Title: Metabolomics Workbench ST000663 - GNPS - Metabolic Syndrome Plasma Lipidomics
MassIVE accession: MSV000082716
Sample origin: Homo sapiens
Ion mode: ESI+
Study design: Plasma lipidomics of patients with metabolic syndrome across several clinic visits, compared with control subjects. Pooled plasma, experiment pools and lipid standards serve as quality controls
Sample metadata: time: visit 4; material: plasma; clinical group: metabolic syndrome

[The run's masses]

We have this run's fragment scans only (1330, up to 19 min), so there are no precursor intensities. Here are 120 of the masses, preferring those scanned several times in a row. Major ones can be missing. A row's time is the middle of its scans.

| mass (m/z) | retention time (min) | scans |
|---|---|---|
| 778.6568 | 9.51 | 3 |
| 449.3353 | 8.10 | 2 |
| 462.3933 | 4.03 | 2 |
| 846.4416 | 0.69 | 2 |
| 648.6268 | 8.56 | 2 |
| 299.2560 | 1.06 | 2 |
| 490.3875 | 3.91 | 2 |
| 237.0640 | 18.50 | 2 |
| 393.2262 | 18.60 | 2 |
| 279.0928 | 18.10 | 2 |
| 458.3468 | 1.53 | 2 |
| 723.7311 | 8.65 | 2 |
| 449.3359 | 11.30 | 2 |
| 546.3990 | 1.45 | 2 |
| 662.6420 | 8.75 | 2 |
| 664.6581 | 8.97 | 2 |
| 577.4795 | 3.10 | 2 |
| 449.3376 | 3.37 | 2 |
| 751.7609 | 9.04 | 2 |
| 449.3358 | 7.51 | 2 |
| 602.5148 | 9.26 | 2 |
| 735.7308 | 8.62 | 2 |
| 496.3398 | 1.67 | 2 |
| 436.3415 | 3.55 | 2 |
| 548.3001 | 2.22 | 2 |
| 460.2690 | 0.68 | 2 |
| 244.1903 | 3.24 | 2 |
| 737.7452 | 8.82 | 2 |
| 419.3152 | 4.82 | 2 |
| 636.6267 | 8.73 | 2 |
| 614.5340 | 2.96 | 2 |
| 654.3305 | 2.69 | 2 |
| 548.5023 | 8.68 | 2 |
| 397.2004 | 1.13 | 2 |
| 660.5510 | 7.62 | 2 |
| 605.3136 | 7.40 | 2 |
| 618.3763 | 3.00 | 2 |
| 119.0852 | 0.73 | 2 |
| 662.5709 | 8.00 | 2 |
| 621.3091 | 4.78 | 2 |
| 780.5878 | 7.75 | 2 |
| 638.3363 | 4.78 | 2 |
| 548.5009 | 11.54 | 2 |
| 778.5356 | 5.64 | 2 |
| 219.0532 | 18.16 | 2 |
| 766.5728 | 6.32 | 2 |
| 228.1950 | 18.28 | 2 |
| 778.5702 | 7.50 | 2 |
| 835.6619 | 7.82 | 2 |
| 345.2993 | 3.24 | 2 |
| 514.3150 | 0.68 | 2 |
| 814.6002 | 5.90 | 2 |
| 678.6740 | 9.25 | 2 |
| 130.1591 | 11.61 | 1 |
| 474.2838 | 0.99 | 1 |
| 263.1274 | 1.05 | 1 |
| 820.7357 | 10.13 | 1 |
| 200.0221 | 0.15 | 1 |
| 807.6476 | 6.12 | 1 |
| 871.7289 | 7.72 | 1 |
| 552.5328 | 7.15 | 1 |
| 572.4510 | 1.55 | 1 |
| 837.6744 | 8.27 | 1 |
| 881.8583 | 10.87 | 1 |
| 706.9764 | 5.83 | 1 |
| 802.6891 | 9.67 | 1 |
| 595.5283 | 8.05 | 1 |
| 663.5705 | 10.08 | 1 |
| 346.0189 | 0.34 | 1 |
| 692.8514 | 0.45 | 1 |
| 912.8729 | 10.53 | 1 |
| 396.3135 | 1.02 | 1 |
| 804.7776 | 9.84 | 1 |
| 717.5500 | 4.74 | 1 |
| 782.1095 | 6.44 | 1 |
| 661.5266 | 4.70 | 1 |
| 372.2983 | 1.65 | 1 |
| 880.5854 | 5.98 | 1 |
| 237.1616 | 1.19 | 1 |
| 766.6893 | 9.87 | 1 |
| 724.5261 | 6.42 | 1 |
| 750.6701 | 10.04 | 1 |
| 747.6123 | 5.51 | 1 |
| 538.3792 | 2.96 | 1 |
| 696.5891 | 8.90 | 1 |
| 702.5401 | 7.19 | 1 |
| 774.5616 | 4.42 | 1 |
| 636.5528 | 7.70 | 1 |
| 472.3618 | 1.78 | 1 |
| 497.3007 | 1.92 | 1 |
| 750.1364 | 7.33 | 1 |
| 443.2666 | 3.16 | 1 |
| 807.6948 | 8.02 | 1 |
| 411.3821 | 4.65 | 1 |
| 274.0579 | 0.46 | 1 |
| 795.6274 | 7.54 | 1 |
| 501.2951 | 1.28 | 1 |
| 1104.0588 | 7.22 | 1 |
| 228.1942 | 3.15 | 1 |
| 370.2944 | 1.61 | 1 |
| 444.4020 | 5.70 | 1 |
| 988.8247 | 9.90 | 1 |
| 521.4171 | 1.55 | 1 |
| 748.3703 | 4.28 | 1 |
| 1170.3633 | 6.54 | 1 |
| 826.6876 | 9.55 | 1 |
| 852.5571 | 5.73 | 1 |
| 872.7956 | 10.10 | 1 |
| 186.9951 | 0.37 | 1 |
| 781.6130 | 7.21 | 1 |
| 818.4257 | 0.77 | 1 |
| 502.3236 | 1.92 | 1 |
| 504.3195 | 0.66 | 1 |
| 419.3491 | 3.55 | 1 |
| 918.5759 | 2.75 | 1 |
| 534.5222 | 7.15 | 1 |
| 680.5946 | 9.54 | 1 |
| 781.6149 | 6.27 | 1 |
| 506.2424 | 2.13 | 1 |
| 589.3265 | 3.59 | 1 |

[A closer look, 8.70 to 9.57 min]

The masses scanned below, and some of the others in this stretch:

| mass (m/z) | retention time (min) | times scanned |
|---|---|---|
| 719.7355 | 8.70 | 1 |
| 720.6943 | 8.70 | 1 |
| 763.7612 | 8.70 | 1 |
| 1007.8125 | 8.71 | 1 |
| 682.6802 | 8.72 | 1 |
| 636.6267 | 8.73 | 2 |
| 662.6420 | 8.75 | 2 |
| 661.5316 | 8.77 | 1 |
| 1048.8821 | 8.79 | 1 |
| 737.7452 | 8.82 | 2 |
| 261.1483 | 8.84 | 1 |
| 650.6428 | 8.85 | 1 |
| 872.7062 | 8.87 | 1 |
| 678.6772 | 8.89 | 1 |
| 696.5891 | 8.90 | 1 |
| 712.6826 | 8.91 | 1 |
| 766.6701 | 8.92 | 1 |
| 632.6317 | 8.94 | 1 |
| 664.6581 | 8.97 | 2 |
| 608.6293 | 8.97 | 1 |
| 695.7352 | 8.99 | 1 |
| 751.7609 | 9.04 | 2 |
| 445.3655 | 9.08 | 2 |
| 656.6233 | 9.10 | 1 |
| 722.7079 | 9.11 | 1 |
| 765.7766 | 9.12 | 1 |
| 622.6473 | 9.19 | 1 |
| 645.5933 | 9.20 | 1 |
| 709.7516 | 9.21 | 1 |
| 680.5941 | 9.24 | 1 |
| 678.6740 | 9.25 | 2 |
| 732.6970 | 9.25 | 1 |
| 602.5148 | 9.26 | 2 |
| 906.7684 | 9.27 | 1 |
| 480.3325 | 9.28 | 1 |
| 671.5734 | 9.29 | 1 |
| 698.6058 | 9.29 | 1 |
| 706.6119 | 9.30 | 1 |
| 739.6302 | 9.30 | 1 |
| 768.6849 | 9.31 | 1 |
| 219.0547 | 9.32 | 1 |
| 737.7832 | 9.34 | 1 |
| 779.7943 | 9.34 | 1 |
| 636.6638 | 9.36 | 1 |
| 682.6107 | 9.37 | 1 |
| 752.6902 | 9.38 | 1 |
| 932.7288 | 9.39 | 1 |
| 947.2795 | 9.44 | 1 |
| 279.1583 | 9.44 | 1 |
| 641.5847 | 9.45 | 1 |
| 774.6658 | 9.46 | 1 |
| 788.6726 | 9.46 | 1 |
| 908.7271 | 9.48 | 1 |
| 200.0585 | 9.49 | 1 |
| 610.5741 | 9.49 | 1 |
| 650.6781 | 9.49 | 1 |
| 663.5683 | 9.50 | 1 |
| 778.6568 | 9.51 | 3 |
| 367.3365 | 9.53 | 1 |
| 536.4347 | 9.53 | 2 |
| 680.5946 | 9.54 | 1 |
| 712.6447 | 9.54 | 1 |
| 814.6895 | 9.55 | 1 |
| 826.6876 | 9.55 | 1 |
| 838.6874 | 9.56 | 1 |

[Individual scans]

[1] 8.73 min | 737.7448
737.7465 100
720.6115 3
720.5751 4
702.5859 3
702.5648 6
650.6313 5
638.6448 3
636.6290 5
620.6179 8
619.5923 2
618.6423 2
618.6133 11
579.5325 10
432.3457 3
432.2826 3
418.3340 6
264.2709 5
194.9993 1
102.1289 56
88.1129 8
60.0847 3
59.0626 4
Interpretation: Low-mass fragments fit 102.1289 C6H16N+, 88.1129 C5H14N+. Candidate ion formulas, none certain: C47H97N2O3+ 0.16. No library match.

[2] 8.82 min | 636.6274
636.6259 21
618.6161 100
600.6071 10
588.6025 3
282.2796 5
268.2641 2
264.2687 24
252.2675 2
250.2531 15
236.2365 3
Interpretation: A weak lead: Cer 41:1;O2, C41H81NO3, [M+H]+. Confidence 0.55.
Assigned peaks:
250.2531 = C17H32N+
264.2687 = C18H34N+
282.2796 = C18H36NO+
600.6071 = C41H78NO+ loss of 2 H2O
618.6161 = C41H80NO2+ loss of H2O
636.6259 = precursor

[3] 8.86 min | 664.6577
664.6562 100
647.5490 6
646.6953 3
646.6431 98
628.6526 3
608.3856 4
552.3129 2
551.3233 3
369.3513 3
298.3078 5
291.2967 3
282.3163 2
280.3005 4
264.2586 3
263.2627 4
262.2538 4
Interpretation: The ion is C43H86NO3+. This scan alone may not settle the call.

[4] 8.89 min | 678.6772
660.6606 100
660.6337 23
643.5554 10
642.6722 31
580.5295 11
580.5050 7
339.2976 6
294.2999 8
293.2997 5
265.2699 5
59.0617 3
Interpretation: Likely inorganic or metal-containing ion. This scan alone may not settle the call. Confidence 0.71.

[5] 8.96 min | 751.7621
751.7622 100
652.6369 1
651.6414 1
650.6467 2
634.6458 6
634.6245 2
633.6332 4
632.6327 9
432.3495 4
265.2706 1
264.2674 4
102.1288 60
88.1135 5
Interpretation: Low-mass fragments fit 102.1288 C6H16N+. Candidate ion formulas, none certain: C48H99N2O3+ 0.17. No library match.

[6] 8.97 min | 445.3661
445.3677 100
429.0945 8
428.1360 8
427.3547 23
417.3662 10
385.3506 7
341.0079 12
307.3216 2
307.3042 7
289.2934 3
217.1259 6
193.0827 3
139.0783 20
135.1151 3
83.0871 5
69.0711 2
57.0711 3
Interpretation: Tentative composition C29H49O3+.

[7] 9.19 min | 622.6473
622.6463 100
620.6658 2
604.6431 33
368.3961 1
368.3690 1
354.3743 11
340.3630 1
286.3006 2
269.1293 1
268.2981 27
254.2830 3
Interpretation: Tentative composition C41H84NO2+. This scan alone may not settle the call. Confidence 0.76.
Assigned peaks:
254.2830 = C17H36N+
354.3743 = C23H48NO+
604.6431 = C41H82NO+ loss of H2O
622.6463 = precursor

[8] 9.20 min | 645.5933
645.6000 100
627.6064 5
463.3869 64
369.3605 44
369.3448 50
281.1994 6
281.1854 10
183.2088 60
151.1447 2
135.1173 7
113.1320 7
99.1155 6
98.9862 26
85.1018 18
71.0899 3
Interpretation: The ion is C39H82O4P+. This scan alone may not settle the call.

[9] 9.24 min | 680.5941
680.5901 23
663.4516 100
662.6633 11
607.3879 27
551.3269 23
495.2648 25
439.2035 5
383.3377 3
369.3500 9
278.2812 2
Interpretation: Tentative composition C45H78NO3+. This scan alone may not settle the call. Some main peaks are unassigned, so the spectrum may be mixed.

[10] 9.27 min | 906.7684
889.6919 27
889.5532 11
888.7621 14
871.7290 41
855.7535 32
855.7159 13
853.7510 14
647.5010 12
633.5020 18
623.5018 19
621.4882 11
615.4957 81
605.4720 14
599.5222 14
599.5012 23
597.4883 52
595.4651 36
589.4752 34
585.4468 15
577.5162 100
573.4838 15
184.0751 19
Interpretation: Tentative composition C55H104NO8+. This scan alone may not settle the call.

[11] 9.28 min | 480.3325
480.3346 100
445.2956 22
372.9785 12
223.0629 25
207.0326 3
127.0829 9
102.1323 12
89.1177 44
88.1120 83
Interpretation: Precursor loses H2O + NH3 to 445.2956. Low-mass fragments fit 88.1120 C5H14N+. No formula scored well. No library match.

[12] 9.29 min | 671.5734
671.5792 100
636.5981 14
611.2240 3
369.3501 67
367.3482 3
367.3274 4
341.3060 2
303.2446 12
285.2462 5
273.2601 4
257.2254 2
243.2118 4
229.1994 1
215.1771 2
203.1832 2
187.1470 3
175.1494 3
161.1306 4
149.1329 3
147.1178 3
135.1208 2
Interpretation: A weak lead: CE 20:5, C47H74O2, [M+H]+. Confidence 0.70.
Assigned peaks:
147.1178 = C11H15+
149.1329 = C11H17+
175.1494 = C13H19+
187.1470 = C14H19+
243.2118 = C18H27+
369.3501 = C27H45+
671.5792 = precursor

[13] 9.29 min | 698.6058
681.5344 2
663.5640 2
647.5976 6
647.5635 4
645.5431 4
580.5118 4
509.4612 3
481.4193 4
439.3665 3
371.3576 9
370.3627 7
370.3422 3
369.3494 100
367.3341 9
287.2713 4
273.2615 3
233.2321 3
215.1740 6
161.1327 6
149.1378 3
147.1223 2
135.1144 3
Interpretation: Likely formula C45H76O4 ([M+NH4]+, ion C45H80NO4+). Confidence 0.92. Class: Steroids and steroid derivatives.
Assigned peaks:
161.1327 = C12H17+
367.3341 = C27H43+
369.3494 = C27H45+
580.5118 = C39H66NO2+

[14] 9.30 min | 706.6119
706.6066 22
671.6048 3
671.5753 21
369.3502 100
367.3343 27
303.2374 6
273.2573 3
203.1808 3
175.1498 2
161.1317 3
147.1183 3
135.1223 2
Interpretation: [M+NH4]+ of CE 20:4;O, C47H76O3. Confidence 0.98.
Assigned peaks:
367.3343 = C27H43+
369.3502 = C27H45+
671.5753 = C47H75O2+ loss of H2O + NH3
706.6066 = precursor

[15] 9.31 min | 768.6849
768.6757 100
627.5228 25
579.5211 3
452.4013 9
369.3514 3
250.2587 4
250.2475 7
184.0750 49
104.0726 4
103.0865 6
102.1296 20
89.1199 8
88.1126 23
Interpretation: Low-mass fragments fit 103.0865 C4H11N2O+, 88.1126 C5H14N+. No formula scored well. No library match.

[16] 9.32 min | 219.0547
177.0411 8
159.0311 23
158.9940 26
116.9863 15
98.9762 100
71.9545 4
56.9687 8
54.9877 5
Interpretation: Likely metal adduct ion. Confidence 0.60.

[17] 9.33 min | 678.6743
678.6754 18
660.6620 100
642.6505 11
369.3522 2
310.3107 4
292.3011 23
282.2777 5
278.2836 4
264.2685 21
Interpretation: A weak lead: Cer 44:1;O2, C44H87NO3, [M+H]+. Confidence 0.66.
Assigned peaks:
264.2685 = C18H34N+
282.2777 = C18H36NO+
292.3011 = C20H38N+
660.6620 = C44H86NO2+ loss of H2O
678.6754 = precursor

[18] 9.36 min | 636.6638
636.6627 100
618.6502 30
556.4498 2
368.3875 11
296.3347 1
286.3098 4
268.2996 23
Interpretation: The ion is C42H86NO2+. Confidence 1.00.
Assigned peaks:
268.2996 = C18H38N+
286.3098 = C18H40NO+
368.3875 = C24H50NO+
636.6627 = precursor

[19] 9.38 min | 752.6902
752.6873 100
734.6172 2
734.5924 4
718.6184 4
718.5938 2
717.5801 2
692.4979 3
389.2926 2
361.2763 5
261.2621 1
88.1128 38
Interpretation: Low-mass fragments fit 88.1128 C5H14N+. Candidate ion formulas, none certain: C50H90NO3+ 0.42. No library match.

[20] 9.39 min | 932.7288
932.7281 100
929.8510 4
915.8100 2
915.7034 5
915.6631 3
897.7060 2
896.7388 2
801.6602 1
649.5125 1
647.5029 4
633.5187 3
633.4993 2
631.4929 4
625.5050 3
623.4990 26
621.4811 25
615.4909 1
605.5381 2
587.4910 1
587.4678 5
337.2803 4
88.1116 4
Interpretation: Precursor loses NH3 to 915.7034. Low-mass fragments fit 88.1116 C5H14N+. No formula scored well. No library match.

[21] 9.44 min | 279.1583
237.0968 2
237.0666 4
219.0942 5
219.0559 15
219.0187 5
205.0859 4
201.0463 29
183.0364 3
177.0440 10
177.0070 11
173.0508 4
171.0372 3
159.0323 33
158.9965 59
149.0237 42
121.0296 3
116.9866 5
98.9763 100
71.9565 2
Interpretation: Likely calcium adduct ion: CaC10H27N2O4+. Confidence 0.73.

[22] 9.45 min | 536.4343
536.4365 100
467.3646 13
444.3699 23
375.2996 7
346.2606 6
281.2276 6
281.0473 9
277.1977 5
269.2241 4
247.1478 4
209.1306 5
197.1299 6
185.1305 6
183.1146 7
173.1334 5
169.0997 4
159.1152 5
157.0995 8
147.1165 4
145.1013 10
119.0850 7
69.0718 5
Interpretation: Low-mass fragments fit 173.1334 C13H17+, 147.1165 C11H15+, 145.1013 C11H13+, 119.0850 C9H11+. No formula scored well. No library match.

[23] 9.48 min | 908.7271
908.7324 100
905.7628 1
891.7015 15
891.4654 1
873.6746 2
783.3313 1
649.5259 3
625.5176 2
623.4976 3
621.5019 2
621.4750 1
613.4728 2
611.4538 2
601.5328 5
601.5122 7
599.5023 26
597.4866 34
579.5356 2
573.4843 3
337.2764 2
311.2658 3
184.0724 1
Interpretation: Likely formula C57H94O7 ([M+NH4]+, ion C57H98NO7+). Confidence 0.93. Class: Glycerolipids.
Assigned peaks:
573.4843 = C37H65O4+
579.5356 = C37H71O4+
597.4866 = C39H65O4+
599.5023 = C39H67O4+
601.5328 = C43H69O+
621.4750 = C37H65O7+
625.5176 = C41H69O4+
891.7015 = C57H95O7+ loss of NH3
908.7324 = precursor

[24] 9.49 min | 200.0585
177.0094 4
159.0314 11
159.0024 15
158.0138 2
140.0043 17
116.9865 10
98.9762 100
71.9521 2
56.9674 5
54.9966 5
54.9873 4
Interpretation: Likely calcium adduct ion: CaC7H14NO3+. Confidence 0.58.

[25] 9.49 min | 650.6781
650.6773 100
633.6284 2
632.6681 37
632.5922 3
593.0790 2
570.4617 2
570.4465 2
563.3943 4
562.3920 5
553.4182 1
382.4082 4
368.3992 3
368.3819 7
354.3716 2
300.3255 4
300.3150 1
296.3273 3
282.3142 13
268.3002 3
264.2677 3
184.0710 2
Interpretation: Tentative composition C43H88NO2+. This scan alone may not settle the call. Confidence 0.80.
Assigned peaks:
264.2677 = C18H34N+
268.3002 = C18H38N+
282.3142 = C19H40N+
300.3255 = C19H42NO+
354.3716 = C23H48NO+
632.6681 = C43H86NO+ loss of H2O
650.6773 = precursor

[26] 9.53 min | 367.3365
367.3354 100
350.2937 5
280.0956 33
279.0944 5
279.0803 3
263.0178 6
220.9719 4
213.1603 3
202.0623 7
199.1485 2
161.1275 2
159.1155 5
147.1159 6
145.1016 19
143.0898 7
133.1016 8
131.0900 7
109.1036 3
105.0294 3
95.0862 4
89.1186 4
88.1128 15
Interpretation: Tentative composition C27H43+. This scan alone may not settle the call.

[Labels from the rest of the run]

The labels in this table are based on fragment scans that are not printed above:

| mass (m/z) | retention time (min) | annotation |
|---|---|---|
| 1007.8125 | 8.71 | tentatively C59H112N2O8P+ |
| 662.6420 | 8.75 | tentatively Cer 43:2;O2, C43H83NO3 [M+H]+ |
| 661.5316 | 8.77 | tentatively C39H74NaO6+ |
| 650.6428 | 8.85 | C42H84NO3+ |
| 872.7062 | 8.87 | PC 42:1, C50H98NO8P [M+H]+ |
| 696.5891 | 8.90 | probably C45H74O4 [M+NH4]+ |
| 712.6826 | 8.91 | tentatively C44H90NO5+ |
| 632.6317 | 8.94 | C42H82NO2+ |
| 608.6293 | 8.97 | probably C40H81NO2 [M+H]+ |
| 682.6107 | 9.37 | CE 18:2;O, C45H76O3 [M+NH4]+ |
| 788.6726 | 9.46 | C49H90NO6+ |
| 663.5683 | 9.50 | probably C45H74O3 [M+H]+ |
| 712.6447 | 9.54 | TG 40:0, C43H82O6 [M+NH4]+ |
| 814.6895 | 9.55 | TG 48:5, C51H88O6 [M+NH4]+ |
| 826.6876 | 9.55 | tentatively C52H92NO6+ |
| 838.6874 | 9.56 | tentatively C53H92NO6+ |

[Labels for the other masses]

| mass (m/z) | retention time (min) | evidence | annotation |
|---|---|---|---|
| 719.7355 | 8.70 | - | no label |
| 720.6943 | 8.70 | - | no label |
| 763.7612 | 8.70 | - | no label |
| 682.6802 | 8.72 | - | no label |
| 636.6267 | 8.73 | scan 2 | tentatively Cer 41:1;O2, C41H81NO3 [M+H]+ |
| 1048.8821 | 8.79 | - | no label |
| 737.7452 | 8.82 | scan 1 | no label |
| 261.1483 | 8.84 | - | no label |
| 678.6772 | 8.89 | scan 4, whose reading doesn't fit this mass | no label |
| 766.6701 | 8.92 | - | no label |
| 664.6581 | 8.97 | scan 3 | probably C43H86NO3+ |
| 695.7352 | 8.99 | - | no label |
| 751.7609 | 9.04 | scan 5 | no label |
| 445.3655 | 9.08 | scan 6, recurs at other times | tentatively C29H49O3+ (perhaps background, or a peak's tail) |
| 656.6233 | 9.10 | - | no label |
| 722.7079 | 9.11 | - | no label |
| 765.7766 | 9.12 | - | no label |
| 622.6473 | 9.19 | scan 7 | tentatively C41H84NO2+ |
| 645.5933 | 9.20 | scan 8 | probably C39H82O4P+ |
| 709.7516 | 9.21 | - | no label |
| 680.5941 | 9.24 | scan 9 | tentatively C45H78NO3+ (the spectrum may be mixed) |
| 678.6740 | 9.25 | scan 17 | tentatively Cer 44:1;O2, C44H87NO3 [M+H]+ |
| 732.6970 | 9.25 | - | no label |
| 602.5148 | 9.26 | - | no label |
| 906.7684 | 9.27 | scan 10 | tentatively C55H104NO8+ |
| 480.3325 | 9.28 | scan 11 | no label |
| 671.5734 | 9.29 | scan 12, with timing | tentatively CE 20:5, C47H74O2 [M+H]+, though it may just be [M+H-H2O]+ of the molecule that gives 706.6119 (CE 20:4;O) |
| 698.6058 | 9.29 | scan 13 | probably C45H76O4 [M+NH4]+ |
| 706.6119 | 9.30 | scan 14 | CE 20:4;O, C47H76O3 [M+NH4]+ |
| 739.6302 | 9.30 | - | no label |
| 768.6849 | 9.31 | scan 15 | no label |
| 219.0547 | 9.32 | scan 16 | probably a metal adduct ion |
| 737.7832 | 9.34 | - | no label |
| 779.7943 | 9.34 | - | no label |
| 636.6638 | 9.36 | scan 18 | C42H86NO2+ |
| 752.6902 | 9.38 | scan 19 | no label |
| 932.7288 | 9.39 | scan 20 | no label |
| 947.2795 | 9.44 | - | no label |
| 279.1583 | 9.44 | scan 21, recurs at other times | probably a calcium adduct ion (perhaps background, or a peak's tail) |
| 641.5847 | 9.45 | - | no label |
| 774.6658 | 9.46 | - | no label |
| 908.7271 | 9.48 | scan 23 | probably C57H94O7 [M+NH4]+ |
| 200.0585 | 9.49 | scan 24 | probably a calcium adduct ion |
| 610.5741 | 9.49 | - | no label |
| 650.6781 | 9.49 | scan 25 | tentatively C43H88NO2+ |
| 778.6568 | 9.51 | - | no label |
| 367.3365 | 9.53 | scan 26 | tentatively C27H43+ |
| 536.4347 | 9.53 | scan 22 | no label |
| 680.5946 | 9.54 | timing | probably [M+NH4]+ of the molecule that gives 663.5683 (C45H74O3) |

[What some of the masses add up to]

- At 9.50 min, 2 masses probably come from one molecule, C45H74O3: 663.5683 [M+H]+ and 680.5946 [M+NH4]+.